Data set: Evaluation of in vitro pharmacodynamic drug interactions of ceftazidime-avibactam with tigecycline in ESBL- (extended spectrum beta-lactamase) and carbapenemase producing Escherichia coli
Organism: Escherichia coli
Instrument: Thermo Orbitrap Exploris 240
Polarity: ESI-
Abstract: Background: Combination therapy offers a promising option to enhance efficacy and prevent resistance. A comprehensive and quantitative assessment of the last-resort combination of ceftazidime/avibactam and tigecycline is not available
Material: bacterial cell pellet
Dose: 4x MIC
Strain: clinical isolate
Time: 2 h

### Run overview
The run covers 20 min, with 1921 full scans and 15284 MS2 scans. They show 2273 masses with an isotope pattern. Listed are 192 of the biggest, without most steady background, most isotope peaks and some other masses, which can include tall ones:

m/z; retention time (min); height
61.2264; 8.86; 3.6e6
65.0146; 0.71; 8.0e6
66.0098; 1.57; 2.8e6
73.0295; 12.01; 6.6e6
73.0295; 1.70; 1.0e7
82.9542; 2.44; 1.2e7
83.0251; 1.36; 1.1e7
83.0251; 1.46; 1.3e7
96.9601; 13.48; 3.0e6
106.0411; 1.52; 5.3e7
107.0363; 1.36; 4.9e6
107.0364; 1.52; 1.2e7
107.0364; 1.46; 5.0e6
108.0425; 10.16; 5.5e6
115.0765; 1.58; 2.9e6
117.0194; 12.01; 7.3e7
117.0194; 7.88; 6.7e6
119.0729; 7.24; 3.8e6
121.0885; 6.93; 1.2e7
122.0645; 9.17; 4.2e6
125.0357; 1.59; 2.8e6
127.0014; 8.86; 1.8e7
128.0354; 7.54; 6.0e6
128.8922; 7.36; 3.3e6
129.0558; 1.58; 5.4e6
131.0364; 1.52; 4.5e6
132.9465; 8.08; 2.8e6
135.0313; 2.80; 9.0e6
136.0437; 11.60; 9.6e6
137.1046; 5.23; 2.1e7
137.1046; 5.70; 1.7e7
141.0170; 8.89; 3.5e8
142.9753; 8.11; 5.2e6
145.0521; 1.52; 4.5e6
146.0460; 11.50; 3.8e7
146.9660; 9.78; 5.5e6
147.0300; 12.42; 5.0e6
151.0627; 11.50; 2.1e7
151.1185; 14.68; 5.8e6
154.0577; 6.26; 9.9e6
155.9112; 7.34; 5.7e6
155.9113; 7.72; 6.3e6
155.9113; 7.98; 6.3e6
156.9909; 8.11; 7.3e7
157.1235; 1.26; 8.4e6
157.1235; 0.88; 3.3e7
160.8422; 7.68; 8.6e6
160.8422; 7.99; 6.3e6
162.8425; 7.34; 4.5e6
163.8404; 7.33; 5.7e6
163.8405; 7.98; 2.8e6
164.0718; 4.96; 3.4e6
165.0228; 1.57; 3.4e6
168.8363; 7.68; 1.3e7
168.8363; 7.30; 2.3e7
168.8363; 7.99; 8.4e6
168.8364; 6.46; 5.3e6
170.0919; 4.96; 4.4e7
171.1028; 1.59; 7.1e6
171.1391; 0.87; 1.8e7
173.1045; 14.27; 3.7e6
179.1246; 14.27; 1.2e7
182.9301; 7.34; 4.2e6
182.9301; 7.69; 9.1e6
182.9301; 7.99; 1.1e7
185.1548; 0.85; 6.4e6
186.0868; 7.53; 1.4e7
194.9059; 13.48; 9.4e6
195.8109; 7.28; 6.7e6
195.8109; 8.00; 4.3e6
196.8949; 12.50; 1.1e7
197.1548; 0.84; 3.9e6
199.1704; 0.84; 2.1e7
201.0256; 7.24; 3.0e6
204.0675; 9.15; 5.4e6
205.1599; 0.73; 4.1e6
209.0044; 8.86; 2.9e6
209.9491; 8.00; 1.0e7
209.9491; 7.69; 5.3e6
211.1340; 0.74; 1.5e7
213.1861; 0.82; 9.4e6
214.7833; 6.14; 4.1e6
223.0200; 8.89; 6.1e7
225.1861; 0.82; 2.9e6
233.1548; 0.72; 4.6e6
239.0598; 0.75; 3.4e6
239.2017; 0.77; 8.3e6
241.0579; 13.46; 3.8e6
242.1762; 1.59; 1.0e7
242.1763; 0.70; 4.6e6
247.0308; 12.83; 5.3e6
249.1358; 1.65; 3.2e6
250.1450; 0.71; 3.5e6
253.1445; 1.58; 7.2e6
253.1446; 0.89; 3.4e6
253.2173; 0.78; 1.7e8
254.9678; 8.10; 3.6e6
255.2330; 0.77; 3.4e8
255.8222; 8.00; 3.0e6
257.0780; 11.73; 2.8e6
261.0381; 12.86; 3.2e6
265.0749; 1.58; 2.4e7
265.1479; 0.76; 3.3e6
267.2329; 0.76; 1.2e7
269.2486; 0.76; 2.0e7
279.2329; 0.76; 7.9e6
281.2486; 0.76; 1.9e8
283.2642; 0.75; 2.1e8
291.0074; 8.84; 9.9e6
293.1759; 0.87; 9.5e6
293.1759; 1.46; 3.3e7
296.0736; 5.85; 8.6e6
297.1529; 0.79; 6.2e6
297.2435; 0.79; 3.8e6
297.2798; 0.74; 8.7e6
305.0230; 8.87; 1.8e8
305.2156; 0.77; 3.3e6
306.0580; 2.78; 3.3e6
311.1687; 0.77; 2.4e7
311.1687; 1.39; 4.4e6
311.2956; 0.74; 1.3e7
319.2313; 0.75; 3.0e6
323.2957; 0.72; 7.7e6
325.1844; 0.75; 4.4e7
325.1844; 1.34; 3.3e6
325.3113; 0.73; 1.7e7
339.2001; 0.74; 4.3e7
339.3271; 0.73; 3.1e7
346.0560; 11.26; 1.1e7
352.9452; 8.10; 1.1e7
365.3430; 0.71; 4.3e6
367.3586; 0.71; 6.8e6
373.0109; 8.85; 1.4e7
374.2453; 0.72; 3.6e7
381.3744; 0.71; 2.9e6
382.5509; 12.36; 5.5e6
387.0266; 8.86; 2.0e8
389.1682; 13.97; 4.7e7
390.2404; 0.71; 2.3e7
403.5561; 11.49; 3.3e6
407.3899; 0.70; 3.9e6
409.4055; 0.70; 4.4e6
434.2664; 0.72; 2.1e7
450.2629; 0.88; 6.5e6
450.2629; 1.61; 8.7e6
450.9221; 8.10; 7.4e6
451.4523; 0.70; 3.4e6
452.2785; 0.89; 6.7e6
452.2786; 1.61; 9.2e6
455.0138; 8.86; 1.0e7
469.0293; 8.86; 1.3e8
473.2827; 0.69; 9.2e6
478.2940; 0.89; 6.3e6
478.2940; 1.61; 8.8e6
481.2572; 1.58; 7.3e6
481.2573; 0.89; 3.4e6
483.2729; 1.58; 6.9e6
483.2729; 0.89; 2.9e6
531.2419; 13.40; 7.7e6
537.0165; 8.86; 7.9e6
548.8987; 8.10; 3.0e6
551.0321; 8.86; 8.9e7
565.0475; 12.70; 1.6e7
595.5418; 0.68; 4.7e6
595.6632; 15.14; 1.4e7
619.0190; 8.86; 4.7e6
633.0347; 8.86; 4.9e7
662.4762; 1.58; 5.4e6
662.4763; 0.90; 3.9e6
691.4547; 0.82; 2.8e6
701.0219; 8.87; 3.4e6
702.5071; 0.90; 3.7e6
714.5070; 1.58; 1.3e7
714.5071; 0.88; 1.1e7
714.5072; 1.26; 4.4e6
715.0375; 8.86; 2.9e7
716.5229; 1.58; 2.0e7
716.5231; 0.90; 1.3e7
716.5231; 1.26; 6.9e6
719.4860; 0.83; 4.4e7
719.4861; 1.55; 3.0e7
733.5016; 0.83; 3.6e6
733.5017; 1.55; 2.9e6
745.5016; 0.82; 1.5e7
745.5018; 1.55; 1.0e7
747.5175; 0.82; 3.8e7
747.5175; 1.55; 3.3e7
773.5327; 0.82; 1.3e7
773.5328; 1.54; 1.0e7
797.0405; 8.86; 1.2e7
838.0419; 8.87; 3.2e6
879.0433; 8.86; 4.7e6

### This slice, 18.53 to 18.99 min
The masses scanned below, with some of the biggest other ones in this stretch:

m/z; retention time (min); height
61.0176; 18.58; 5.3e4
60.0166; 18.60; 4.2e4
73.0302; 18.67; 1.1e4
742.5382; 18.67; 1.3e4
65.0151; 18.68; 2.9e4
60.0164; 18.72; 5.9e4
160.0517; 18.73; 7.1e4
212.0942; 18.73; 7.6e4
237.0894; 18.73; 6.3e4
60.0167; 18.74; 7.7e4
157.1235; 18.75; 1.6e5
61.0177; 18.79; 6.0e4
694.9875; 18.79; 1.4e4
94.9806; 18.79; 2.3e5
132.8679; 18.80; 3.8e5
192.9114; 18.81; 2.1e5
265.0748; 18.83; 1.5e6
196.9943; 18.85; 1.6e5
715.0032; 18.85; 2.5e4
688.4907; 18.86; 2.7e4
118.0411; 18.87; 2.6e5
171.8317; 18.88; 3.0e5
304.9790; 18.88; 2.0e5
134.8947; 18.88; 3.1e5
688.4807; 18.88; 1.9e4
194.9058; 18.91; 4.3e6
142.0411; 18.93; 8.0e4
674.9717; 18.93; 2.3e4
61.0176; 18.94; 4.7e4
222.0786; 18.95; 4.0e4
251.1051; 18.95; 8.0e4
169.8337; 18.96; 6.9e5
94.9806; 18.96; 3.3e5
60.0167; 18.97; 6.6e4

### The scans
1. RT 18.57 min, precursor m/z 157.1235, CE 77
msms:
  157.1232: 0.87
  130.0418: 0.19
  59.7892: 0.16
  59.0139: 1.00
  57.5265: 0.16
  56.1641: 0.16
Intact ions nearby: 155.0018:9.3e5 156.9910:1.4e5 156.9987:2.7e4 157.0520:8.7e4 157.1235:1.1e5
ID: Ion C9H17O2-, likely [M-H]- of C9H18O2; structure open. Estimated probability 0.98. The spectrum may be mixed.
Assigned peaks: m/z 59.0139 C2H3O2- loss of C7H14; m/z 157.1232 C9H17O2- (precursor)

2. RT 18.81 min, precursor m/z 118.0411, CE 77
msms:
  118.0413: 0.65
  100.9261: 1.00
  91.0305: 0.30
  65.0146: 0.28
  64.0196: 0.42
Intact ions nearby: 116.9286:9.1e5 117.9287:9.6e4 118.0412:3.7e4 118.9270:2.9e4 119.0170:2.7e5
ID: Ion C6H4N3-, likely [M-H]- of C6H5N3; structure open. The spectrum may be mixed.

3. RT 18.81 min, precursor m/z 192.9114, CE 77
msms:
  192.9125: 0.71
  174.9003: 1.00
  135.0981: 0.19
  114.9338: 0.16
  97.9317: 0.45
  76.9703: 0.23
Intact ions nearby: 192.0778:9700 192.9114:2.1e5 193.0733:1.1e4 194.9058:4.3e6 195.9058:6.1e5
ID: Reads as inorganic or metal-containing ion. A better scan would help confirm this. Estimated probability 0.78.

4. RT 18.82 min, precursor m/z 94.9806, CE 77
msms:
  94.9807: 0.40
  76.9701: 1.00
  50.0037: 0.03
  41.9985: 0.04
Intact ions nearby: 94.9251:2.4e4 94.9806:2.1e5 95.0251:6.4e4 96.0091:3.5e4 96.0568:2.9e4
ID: Ion formula CH3O3S-; adduct and structure open. A better scan would help confirm this. Estimated probability 0.98.
Assigned peaks: m/z 76.9701 CHO2S- loss of H2O; m/z 94.9807 CH3O3S- (precursor)
Possible structures for CH4O3S [M-H]- (probability): Methanesulfonic acid, CS(=O)(=O)O, p=26%; C=S(=O)(O)O, p=5%; hydroxymethanesulfinic acid, O=S(O)CO, p=3%; none of these, p=66%

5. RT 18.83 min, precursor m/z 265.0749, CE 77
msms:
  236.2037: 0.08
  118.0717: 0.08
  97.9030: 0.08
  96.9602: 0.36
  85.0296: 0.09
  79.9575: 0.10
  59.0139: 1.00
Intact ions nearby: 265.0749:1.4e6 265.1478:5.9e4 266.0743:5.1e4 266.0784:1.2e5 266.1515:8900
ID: Ion formula probably C10H17O6S-. A better scan would help confirm this. Estimated probability 0.87.
Assigned peaks: m/z 59.0139 C2H3O2-; m/z 85.0296 C4H5O2-; m/z 96.9602 HO4S-

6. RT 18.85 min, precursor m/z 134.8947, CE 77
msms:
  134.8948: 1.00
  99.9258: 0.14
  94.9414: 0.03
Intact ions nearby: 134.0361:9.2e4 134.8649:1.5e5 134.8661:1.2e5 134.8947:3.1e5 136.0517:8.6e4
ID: Reads as inorganic or metal-containing ion. A better scan would help confirm this. Estimated probability 0.78. The spectrum may be mixed.

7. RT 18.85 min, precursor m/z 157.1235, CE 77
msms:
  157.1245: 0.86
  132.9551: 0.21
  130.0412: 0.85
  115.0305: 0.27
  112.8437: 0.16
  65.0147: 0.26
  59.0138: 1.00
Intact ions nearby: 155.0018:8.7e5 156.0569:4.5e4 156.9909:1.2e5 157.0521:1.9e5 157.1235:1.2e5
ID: Ion C9H17O2-, likely [M-H]- of C9H18O2; structure open. The spectrum may be mixed.

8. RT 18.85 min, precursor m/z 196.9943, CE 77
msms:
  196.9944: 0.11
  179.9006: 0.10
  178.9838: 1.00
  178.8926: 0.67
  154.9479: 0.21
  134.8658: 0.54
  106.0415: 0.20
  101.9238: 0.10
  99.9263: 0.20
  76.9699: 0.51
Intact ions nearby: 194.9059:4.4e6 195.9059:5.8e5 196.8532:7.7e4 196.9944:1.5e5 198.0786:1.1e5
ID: Reads as inorganic or metal-containing ion. Estimated probability 0.80. The spectrum may be mixed.

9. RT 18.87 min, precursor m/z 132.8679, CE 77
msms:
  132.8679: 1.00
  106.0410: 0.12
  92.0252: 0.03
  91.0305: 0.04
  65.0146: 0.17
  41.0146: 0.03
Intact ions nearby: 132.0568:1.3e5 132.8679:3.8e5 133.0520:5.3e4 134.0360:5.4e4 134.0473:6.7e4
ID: No confident match or formula.

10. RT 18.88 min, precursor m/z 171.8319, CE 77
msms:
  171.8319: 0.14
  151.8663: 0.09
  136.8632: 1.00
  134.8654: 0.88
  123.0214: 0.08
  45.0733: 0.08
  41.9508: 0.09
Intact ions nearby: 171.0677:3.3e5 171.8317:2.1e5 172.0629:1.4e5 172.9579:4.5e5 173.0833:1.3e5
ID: Reads as inorganic or metal-containing ion. Estimated probability 0.65. The spectrum may be mixed.

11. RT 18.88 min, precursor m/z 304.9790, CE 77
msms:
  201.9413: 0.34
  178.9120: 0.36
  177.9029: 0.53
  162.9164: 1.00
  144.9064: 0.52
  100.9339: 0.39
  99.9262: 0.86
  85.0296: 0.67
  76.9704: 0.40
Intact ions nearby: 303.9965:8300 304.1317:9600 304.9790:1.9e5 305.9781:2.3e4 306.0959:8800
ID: Reads as inorganic or metal-containing ion. Estimated probability 0.80.

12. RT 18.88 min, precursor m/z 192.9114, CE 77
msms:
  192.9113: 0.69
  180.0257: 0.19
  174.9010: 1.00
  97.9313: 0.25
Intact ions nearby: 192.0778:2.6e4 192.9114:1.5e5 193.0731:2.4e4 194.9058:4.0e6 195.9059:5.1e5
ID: Reads as inorganic or metal-containing ion. A better scan would help confirm this. Estimated probability 0.78.

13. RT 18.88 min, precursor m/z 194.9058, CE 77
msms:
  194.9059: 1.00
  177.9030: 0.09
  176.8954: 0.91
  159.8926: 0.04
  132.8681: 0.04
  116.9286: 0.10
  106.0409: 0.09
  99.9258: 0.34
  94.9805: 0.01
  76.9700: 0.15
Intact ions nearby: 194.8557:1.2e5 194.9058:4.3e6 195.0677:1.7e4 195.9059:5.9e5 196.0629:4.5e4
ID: Reads as inorganic or metal-containing ion. Estimated probability 0.80.

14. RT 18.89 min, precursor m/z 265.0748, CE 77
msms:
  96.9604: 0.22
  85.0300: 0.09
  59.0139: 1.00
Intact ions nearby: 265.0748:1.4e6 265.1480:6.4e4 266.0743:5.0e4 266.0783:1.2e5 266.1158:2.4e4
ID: Ion formula probably C10H17O6S-. A better scan would help confirm this. Estimated probability 0.87.
Assigned peaks: m/z 59.0139 C2H3O2-; m/z 85.0300 C4H5O2-; m/z 96.9604 HO4S-

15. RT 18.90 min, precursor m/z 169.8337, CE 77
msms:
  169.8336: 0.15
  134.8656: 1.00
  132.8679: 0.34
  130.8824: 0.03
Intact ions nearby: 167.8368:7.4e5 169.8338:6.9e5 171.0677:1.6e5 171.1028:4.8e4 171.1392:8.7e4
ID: Reads as inorganic or metal-containing ion. A better scan would help confirm this. Estimated probability 0.78.

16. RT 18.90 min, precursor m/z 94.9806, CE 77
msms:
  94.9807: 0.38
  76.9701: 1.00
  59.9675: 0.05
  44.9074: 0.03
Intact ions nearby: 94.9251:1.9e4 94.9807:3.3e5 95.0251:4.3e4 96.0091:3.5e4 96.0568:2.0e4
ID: Ion CH3O3S-, likely [M-H]- of CH4O3S; structure open. A better scan would help confirm this. Estimated probability 0.78.
Assigned peaks: m/z 76.9701 CHO2S- loss of H2O; m/z 94.9807 CH3O3S- (precursor)
Possible structures for CH4O3S [M-H]- (probability): Methanesulfonic acid, CS(=O)(=O)O, p=29%; C=S(=O)(O)O, p=5%; hydroxymethanesulfinic acid, O=S(O)CO, p=3%; none of these, p=63%

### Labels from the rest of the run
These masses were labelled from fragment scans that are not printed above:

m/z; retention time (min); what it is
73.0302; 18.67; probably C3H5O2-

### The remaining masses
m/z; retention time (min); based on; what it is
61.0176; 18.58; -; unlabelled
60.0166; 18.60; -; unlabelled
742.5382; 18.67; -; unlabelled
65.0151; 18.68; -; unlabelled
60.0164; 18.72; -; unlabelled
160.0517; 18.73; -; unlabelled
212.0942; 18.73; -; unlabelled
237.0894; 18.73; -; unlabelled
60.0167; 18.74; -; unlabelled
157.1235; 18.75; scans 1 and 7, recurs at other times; probably C9H18O2 [M-H]- (the spectrum may be mixed) (perhaps background, or a peak's tail)
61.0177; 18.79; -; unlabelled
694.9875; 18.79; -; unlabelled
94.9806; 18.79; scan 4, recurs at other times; probably CH3O3S- (perhaps background, or a peak's tail)
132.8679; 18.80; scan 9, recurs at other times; unlabelled (perhaps background, or a peak's tail)
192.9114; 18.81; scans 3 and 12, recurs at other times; probably an inorganic or metal-containing ion (perhaps background, or a peak's tail)
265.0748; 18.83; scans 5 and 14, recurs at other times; tentatively C10H17O6S- (perhaps background, or a peak's tail)
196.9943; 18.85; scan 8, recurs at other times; probably an inorganic or metal-containing ion (perhaps background, or a peak's tail)
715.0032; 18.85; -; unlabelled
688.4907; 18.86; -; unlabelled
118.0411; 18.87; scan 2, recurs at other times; probably C6H5N3 [M-H]- (the spectrum may be mixed) (perhaps background, or a peak's tail)
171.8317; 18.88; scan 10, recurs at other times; probably an inorganic or metal-containing ion (perhaps background, or a peak's tail)
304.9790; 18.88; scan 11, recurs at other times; probably an inorganic or metal-containing ion (perhaps background, or a peak's tail)
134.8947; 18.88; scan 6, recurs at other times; probably an inorganic or metal-containing ion (perhaps background, or a peak's tail)
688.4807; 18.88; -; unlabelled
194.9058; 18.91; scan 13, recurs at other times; probably an inorganic or metal-containing ion (perhaps background, or a peak's tail)
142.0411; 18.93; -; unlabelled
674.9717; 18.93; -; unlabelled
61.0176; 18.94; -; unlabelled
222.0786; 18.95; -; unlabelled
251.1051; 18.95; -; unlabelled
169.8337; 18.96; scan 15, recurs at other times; probably an inorganic or metal-containing ion (perhaps background, or a peak's tail)
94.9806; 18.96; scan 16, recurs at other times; probably CH4O3S [M-H]- (perhaps background, or a peak's tail)
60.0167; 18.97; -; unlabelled